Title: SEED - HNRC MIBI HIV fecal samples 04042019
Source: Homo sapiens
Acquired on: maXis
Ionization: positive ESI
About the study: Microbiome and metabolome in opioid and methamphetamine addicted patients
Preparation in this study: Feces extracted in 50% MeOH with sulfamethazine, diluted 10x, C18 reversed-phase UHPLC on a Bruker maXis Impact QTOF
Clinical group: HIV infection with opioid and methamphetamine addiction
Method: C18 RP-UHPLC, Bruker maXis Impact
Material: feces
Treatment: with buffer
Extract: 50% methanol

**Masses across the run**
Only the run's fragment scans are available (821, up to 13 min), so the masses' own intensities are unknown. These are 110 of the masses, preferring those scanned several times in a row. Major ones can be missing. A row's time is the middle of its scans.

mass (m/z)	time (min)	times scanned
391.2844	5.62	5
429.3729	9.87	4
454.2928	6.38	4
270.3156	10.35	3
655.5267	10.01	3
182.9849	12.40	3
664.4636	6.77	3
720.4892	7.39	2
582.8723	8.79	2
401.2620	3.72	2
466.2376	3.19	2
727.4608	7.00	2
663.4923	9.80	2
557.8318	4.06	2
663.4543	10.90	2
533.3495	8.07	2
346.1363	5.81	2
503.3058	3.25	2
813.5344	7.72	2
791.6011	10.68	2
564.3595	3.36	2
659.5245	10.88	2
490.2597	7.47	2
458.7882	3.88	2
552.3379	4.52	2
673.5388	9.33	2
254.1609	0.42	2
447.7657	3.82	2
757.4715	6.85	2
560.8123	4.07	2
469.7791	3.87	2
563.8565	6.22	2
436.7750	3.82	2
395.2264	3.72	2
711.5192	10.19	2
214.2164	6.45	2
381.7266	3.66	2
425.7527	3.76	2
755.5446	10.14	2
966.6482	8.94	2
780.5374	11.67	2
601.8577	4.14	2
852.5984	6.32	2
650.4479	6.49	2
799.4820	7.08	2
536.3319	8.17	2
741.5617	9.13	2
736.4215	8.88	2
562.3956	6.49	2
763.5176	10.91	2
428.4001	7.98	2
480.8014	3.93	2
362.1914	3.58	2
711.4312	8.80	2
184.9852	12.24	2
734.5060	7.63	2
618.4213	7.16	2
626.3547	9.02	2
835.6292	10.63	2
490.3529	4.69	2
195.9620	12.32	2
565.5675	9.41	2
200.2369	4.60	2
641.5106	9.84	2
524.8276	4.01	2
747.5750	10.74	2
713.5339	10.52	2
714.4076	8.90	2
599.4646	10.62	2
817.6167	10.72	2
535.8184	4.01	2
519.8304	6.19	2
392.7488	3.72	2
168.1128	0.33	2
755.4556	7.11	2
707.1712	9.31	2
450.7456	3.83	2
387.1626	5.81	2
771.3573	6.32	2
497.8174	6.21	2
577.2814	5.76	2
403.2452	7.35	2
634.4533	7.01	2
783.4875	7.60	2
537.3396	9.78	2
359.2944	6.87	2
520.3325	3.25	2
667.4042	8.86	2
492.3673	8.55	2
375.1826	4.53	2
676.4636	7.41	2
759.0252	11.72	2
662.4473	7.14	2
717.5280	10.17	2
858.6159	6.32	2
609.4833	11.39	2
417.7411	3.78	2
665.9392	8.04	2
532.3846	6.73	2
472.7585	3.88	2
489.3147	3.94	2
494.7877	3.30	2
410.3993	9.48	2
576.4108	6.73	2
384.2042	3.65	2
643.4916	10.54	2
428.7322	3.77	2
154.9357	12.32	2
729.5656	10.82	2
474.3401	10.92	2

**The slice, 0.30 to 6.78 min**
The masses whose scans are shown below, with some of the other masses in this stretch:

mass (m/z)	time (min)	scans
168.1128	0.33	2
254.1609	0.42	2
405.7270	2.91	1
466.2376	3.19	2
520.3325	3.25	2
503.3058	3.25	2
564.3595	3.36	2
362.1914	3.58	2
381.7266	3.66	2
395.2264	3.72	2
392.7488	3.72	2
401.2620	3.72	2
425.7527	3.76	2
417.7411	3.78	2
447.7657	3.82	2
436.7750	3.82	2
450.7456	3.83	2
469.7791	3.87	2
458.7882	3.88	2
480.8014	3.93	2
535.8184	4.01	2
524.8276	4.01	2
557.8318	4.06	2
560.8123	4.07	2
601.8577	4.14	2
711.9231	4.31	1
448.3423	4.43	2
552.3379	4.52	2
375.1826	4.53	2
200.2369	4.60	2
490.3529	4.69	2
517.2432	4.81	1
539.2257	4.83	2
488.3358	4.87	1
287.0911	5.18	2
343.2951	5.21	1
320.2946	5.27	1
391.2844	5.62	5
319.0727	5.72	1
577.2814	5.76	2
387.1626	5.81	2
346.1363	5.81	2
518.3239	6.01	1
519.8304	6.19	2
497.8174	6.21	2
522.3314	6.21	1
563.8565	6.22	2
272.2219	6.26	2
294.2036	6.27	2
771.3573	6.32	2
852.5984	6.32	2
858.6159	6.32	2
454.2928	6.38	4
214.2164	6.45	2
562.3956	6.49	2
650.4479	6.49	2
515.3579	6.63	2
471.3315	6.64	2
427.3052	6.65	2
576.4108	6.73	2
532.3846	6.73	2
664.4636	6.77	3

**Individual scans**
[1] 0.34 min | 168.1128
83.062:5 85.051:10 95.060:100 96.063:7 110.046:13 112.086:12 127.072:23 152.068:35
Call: Likely formula C8H13N3O ([M+H]+, ion C8H14N3O+). Confidence 0.95.
Assigned peaks: 112.086 = C5H10N3+ loss of C3H4O; 95.060 = C5H7N2+ loss of C3H7NO

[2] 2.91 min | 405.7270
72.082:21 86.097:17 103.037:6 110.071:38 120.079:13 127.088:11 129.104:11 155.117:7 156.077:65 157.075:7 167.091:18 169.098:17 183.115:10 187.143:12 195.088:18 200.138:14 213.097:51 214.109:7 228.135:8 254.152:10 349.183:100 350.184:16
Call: Low-mass fragments fit 167.091 C6H15O5+, 157.075 C10H9N2+, 110.071 C5H8N3+. Often a marker: 110.071 (histidine immonium); isomers are possible. No confident formula. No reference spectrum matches.

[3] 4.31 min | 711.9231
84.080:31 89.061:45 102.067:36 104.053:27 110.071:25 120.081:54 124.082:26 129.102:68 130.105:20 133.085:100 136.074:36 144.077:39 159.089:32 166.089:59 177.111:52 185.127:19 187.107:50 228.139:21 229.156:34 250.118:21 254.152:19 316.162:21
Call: Low-mass fragments fit 129.102 C6H13N2O+, 120.081 C8H10N+, 110.071 C5H8N3+, 84.080 C5H10N+. Often a marker: 120.081 (phenylalanine immonium), 110.071 (histidine immonium), 84.080 (lysine or pipecolate immonium); isomers are possible. No confident formula. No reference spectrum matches.

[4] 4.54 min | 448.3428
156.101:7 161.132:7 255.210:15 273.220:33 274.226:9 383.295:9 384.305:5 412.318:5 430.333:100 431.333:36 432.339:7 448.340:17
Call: Ion formula C27H46NO4+; adduct and structure open.

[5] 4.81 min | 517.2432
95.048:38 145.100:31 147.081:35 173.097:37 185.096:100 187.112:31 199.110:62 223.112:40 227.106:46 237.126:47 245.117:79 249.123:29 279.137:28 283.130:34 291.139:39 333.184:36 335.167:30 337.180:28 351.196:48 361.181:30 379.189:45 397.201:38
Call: Likely formula C28H36O9 ([M+H]+, ion C28H37O9+). Confidence 0.93.
Assigned peaks: 397.201 = C24H29O5+; 379.189 = C24H27O4+; 351.196 = C23H27O3+; 337.180 = C22H25O3+; 333.184 = C23H25O2+; 279.137 = C19H19O2+; 245.117 = C15H17O3+; 237.126 = C17H17O+; 227.106 = C15H15O2+; 223.112 = C16H15O+; 187.112 = C13H15O+; 185.096 = C13H13O+; 147.081 = C10H11O+; 95.048 = C6H7O+

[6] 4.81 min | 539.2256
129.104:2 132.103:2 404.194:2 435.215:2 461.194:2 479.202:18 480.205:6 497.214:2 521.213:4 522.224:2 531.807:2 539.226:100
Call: Comes out with scan 5, and the two masses fit one molecule, C28H36O9, as [M+H]+ there and [M+Na]+ here. Without that clue: Formula only (level 4): C25H25F3N10O, [M+H]+.
Assigned peaks: 539.226 = precursor; 521.213 = C25H24F3N10+ loss of H2O; 461.194 = C22H22FN10O+ loss of C3H4F2; 435.215 = C21H24FN10+

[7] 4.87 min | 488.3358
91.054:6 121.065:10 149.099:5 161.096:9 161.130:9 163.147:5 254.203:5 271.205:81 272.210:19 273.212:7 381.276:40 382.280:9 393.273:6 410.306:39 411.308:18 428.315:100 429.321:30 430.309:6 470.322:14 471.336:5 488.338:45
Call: Likely formula C29H45NO5 ([M+H]+, ion C29H46NO5+). Confidence 0.94.
Assigned peaks: 488.338 = precursor; 428.315 = C27H42NO3+ loss of C2H4O2; 410.306 = C27H40NO2+ loss of C2H6O3; 271.205 = C19H27O+; 163.147 = C12H19+; 161.096 = C11H13O+; 121.065 = C8H9O+; 91.054 = C7H7+

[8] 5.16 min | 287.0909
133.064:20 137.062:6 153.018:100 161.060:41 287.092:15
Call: Neutral formula C16H14O5 ([M+H]+); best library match isosakuranetin, SMILES COc1ccc(C2CC(=O)c3c(O)cc(O)cc3O2)cc1. Class: Phenylpropanoids and polyketides / Flavonoids.
Assigned peaks: 287.092 = precursor; 161.060 = C10H9O2+; 153.018 = C7H5O4+; 133.064 = C9H9O+

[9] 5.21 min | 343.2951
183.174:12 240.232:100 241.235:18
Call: Ion formula C19H39N2O3+; adduct and structure open. Confidence 1.00. Likely class: Carboxylic acids and derivatives.
Assigned peaks: 240.232 = C15H30NO+; 183.174 = C12H23O+

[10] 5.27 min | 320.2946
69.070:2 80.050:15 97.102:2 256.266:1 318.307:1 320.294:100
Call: Ion formula C21H38NO+; adduct and structure open. Confidence 0.99. Likely class: Pyridines and derivatives.
Assigned peaks: 320.294 = precursor; 80.050 = C5H6N+; 69.070 = C5H9+

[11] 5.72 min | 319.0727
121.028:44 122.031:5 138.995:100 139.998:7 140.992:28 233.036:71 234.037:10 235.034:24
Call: Level 2: Fenofibric acid | C17H15ClO4 | [M+H]+ | CC(C)(Oc1ccc(C(=O)c2ccc(Cl)cc2)cc1)C(=O)O. Class: Benzene and substituted derivatives.
Assigned peaks: 233.036 = C13H10ClO2+ loss of C4H6O2; 138.995 = C7H4ClO+; 121.028 = C7H5O2+

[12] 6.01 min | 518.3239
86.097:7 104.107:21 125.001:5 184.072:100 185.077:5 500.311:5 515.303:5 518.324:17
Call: Level 3: LPC 18:3 | C26H48NO7P | [M+H]+.
Assigned peaks: 518.324 = precursor; 500.311 = C26H47NO6P+ loss of H2O; 184.072 = C5H15NO4P+; 125.001 = C2H6O4P+; 104.107 = C5H14NO+; 86.097 = C5H12N+

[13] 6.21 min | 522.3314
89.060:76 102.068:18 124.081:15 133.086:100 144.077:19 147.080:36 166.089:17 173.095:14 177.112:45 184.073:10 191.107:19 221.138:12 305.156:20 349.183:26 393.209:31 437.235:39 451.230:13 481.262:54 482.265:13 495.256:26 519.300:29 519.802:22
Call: Low-mass fragments fit 144.077 C5H10N3O2+, 133.086 C6H13O3+, 89.060 C4H9O2+. Often a marker: 133.086 (polyethylene glycol unit), 89.060 (polyethylene glycol unit); isomers are possible. No confident formula. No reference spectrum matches.

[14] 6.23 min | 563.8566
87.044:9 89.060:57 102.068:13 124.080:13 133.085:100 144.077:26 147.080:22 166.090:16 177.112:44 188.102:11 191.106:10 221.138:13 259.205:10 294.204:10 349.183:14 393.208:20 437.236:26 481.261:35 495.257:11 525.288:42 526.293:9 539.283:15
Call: Low-mass fragments fit 144.077 C5H10N3O2+, 89.060 C4H9O2+, 87.044 C4H7O2+. Often a marker: 89.060 (polyethylene glycol unit); isomers are possible. No confident formula. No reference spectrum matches.

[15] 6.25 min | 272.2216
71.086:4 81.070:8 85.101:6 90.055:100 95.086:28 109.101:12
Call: Level 2: C15H29NO3 | [M+H]+ | CCCCCCCCCCCC(=O)NC(C)C(=O)O Could also be N-Dodecanoyl-N-methylglycine.
Assigned peaks: 109.101 = C8H13+; 95.086 = C7H11+; 90.055 = C3H8NO2+; 85.101 = C6H13+; 81.070 = C6H9+

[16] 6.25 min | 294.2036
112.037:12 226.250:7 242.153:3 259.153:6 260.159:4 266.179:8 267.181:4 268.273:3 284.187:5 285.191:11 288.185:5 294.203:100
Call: Appears at about the same time as scan 15, and the two masses fit one molecule, C15H29NO3, as [M+H]+ there and [M+Na]+ here. From this scan alone: [M+Na]+ of C15H29NO3; a weak lead is N-Dodecanoyl-N-methylglycine, CCCCCCCCCCCC(=O)N(C)CC(=O)O or something close to it.

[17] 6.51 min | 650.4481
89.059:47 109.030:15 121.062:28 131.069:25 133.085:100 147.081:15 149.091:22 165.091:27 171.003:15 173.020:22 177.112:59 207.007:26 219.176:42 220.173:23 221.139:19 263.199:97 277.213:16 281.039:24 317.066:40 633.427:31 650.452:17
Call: Likely formula C33H60O11 ([M+NH4]+, ion C33H64NO11+).

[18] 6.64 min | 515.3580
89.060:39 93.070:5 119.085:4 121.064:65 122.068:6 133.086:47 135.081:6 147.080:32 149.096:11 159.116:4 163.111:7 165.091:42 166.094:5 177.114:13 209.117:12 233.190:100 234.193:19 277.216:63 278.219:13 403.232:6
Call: Tentatively CC(C)(C)CC(C)(C)c1ccc(OCCOCCOCCOCCOCCOCCOCCO)cc1 (C28H50O8, [M+H]+). Confidence 0.65. Likely class: Benzene and substituted derivatives.
Assigned peaks: 403.232 = C20H35O8+; 277.216 = C18H29O2+; 233.190 = C16H25O+; 209.117 = C12H17O3+; 165.091 = C10H13O2+; 163.111 = C11H15O+; 159.116 = C12H15+; 149.096 = C10H13O+; 147.080 = C10H11O+; 135.081 = C9H11O+; 121.064 = C8H9O+; 119.085 = C9H11+; 93.070 = C7H9+
Chance of each structure for C28H50O8 [M+H]+: CC(C)(C)CC(C)(C)c1ccc(OCCOCCOCCOCCOCCOCCOCCO)cc1 65%; CCCCCCCCc1ccc(OCCOCCOCCOCCOCCOCCOCCO)cc1 3%; none of these 32%

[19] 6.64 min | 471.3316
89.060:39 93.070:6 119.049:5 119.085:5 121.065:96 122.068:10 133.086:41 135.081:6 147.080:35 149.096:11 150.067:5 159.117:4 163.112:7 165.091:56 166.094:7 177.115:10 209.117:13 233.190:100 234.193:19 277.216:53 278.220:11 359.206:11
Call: Tentatively CC(C)(C)CC(C)(C)c1ccc(OCCOCCOCCOCCOCCOCCO)cc1 (C26H46O7, [M+H]+). Confidence 0.64.
Assigned peaks: 359.206 = C18H31O7+; 277.216 = C18H29O2+; 233.190 = C16H25O+; 209.117 = C12H17O3+; 165.091 = C10H13O2+; 163.112 = C11H15O+; 159.117 = C12H15+; 149.096 = C10H13O+; 147.080 = C10H11O+; 135.081 = C9H11O+; 121.065 = C8H9O+; 119.085 = C9H11+; 119.049 = C8H7O+; 93.070 = C7H9+
Chance of each structure for C26H46O7 [M+H]+: CC(C)(C)CC(C)(C)c1ccc(OCCOCCOCCOCCOCCOCCO)cc1 64%; none of these 36%

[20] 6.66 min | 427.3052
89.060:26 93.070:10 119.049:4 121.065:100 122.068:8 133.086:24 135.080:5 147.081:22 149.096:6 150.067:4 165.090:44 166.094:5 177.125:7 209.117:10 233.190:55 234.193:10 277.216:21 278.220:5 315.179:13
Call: Tentatively CC(C)(C)CC(C)(C)c1ccc(OCCOCCOCCOCCOCCO)cc1 (C24H42O6, [M+H]+). Confidence 0.65. Likely class: Benzene and substituted derivatives.
Assigned peaks: 315.179 = C16H27O6+; 277.216 = C18H29O2+; 233.190 = C16H25O+; 209.117 = C12H17O3+; 165.090 = C10H13O2+; 149.096 = C10H13O+; 147.081 = C10H11O+; 135.080 = C9H11O+; 121.065 = C8H9O+; 119.049 = C8H7O+; 93.070 = C7H9+
Chance of each structure for C24H42O6 [M+H]+: CC(C)(C)CC(C)(C)c1ccc(OCCOCCOCCOCCOCCO)cc1 65%; CCCCCC(C)(C)c1ccc(OCCOCCOCCOCCOCCO)cc1 4%; none of these 31%

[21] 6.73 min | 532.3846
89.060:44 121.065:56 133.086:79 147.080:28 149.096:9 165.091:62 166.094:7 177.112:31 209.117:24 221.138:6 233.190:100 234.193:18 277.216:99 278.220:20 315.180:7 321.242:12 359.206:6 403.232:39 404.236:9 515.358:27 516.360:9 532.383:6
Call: Likely CC(C)(C)CC(C)(C)c1ccc(OCCOCCOCCOCCOCCOCCOCCO)cc1 (C28H50O8, [M+NH4]+). Confidence 0.76. Likely class: Benzene and substituted derivatives.
Assigned peaks: 532.383 = precursor; 515.358 = C28H51O8+ loss of NH3; 403.232 = C20H35O8+; 359.206 = C18H31O7+; 315.180 = C16H27O6+; 277.216 = C18H29O2+; 233.190 = C16H25O+; 209.117 = C12H17O3+; 165.091 = C10H13O2+; 149.096 = C10H13O+; 147.080 = C10H11O+; 121.065 = C8H9O+
Chance of each structure for C28H50O8 [M+NH4]+: CC(C)(C)CC(C)(C)c1ccc(OCCOCCOCCOCCOCCOCCOCCO)cc1 76%; none of these 24%

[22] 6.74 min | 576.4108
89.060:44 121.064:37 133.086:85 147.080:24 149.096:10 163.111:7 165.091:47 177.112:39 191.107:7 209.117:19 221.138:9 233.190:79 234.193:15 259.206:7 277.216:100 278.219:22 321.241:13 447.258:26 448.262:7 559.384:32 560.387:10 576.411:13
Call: Tentatively Anapoe-X-114, CC(C)(C)CC(C)(C)c1ccc(OCCOCCOCCOCCOCCOCCOCCOCCO)cc1 (C30H54O9, [M+NH4]+). Confidence 0.59. Likely class: Benzene and substituted derivatives.
Assigned peaks: 576.411 = precursor; 559.384 = C30H55O9+ loss of NH3; 447.258 = C22H39O9+; 277.216 = C18H29O2+; 259.206 = C18H27O+; 233.190 = C16H25O+; 221.138 = C10H21O5+; 209.117 = C12H17O3+; 191.107 = C12H15O2+; 177.112 = C8H17O4+; 165.091 = C10H13O2+; 163.111 = C11H15O+; 149.096 = C10H13O+; 147.080 = C10H11O+; 133.086 = C6H13O3+; 121.064 = C8H9O+; 89.060 = C4H9O2+
Chance of each structure for C30H54O9 [M+NH4]+: Anapoe-X-114, CC(C)(C)CC(C)(C)c1ccc(OCCOCCOCCOCCOCCOCCOCCOCCO)cc1 59%; none of these 41%

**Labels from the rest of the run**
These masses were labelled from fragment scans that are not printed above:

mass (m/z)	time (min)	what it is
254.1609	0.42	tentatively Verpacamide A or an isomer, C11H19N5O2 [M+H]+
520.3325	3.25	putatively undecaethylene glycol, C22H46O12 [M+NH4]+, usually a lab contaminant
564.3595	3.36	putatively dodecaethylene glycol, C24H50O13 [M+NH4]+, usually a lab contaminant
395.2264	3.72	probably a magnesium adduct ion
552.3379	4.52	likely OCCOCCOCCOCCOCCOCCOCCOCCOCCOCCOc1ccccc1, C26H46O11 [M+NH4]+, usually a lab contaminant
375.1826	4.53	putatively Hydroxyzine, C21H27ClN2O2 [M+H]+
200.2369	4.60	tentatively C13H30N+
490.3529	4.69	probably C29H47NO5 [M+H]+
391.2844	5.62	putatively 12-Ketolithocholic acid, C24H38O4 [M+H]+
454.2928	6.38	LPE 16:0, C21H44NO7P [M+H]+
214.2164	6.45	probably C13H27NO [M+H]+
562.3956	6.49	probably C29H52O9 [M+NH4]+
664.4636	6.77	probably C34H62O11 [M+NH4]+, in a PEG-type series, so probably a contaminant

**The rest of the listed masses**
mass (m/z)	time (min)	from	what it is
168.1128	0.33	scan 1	probably C8H13N3O [M+H]+
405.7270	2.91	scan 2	unknown
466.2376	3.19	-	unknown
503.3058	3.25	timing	probably [M+H]+ of the molecule that gives 520.3325 (putatively undecaethylene glycol), usually a lab contaminant
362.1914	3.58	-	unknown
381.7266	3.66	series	probably an ethoxylated polymer, one of a series with steps of C2H4O
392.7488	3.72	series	probably an ethoxylated polymer, one of a series with steps of C2H4O
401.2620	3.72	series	probably an ethoxylated polymer, one of a series with steps of C2H4O
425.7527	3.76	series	probably an ethoxylated polymer, one of a series with steps of C2H4O
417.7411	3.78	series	probably an ethoxylated polymer, one of a series with steps of C2H4O
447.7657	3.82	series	probably an ethoxylated polymer, one of a series with steps of C2H4O
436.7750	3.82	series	probably an ethoxylated polymer, one of a series with steps of C2H4O
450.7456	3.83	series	probably an ethoxylated polymer, one of a series with steps of C2H4O
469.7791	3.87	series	probably an ethoxylated polymer, one of a series with steps of C2H4O
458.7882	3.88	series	probably an ethoxylated polymer, one of a series with steps of C2H4O
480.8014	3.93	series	probably an ethoxylated polymer, one of a series with steps of C2H4O
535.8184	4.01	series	probably an ethoxylated polymer, one of a series with steps of C2H4O
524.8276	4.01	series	probably an ethoxylated polymer, one of a series with steps of C2H4O
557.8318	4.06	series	probably an ethoxylated polymer, one of a series with steps of C2H4O
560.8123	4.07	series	probably an ethoxylated polymer, one of a series with steps of C2H4O
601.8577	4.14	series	probably an ethoxylated polymer, one of a series with steps of C2H4O
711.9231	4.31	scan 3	unknown
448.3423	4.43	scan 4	probably C27H46NO4+
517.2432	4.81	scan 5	probably C28H36O9 [M+H]+
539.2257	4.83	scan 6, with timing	probably C25H25F3N10O [M+H]+, though it may just be [M+Na]+ of the molecule that gives 517.2432 (C28H36O9)
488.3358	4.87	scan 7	probably C29H45NO5 [M+H]+
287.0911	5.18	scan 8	putatively isosakuranetin, C16H14O5 [M+H]+
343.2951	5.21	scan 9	C19H39N2O3+
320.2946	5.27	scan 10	C21H38NO+
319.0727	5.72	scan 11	putatively Fenofibric acid, C17H15ClO4 [M+H]+
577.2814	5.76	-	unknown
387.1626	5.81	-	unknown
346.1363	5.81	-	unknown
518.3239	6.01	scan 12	LPC 18:3, C26H48NO7P [M+H]+
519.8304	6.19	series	probably an ethoxylated polymer, one of a series with steps of C2H4O
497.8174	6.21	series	probably an ethoxylated polymer, one of a series with steps of C2H4O
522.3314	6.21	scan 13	unknown
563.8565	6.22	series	probably an ethoxylated polymer, one of a series with steps of C2H4O
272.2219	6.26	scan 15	putatively CCCCCCCCCCCC(=O)NC(C)C(=O)O or an isomer, C15H29NO3 [M+H]+
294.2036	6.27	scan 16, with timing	tentatively N-Dodecanoyl-N-methylglycine or an isomer, C15H29NO3 [M+Na]+, usually a lab contaminant, though it may just be [M+Na]+ of the molecule that gives 272.2219 (putatively CCCCCCCCCCCC(=O)NC(C)C(=O)O or an isomer)
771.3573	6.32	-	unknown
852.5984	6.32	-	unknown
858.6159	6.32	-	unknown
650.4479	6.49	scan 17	probably C33H60O11 [M+NH4]+
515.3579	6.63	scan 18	tentatively CC(C)(C)CC(C)(C)c1ccc(OCCOCCOCCOCCOCCOCCOCCO)cc1, C28H50O8 [M+H]+, usually a lab contaminant
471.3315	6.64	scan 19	tentatively CC(C)(C)CC(C)(C)c1ccc(OCCOCCOCCOCCOCCOCCO)cc1, C26H46O7 [M+H]+, usually a lab contaminant
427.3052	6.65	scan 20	tentatively CC(C)(C)CC(C)(C)c1ccc(OCCOCCOCCOCCOCCO)cc1, C24H42O6 [M+H]+, usually a lab contaminant
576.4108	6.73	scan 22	tentatively Anapoe-X-114, C30H54O9 [M+NH4]+, usually a lab contaminant
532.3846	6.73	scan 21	likely CC(C)(C)CC(C)(C)c1ccc(OCCOCCOCCOCCOCCOCCOCCO)cc1, C28H50O8 [M+NH4]+, usually a lab contaminant

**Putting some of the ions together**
- At 3.25 min, 2 masses probably come from one molecule, putatively undecaethylene glycol (C22H46O12), usually a lab contaminant: 520.3325 [M+NH4]+ and 503.3058 [M+H]+.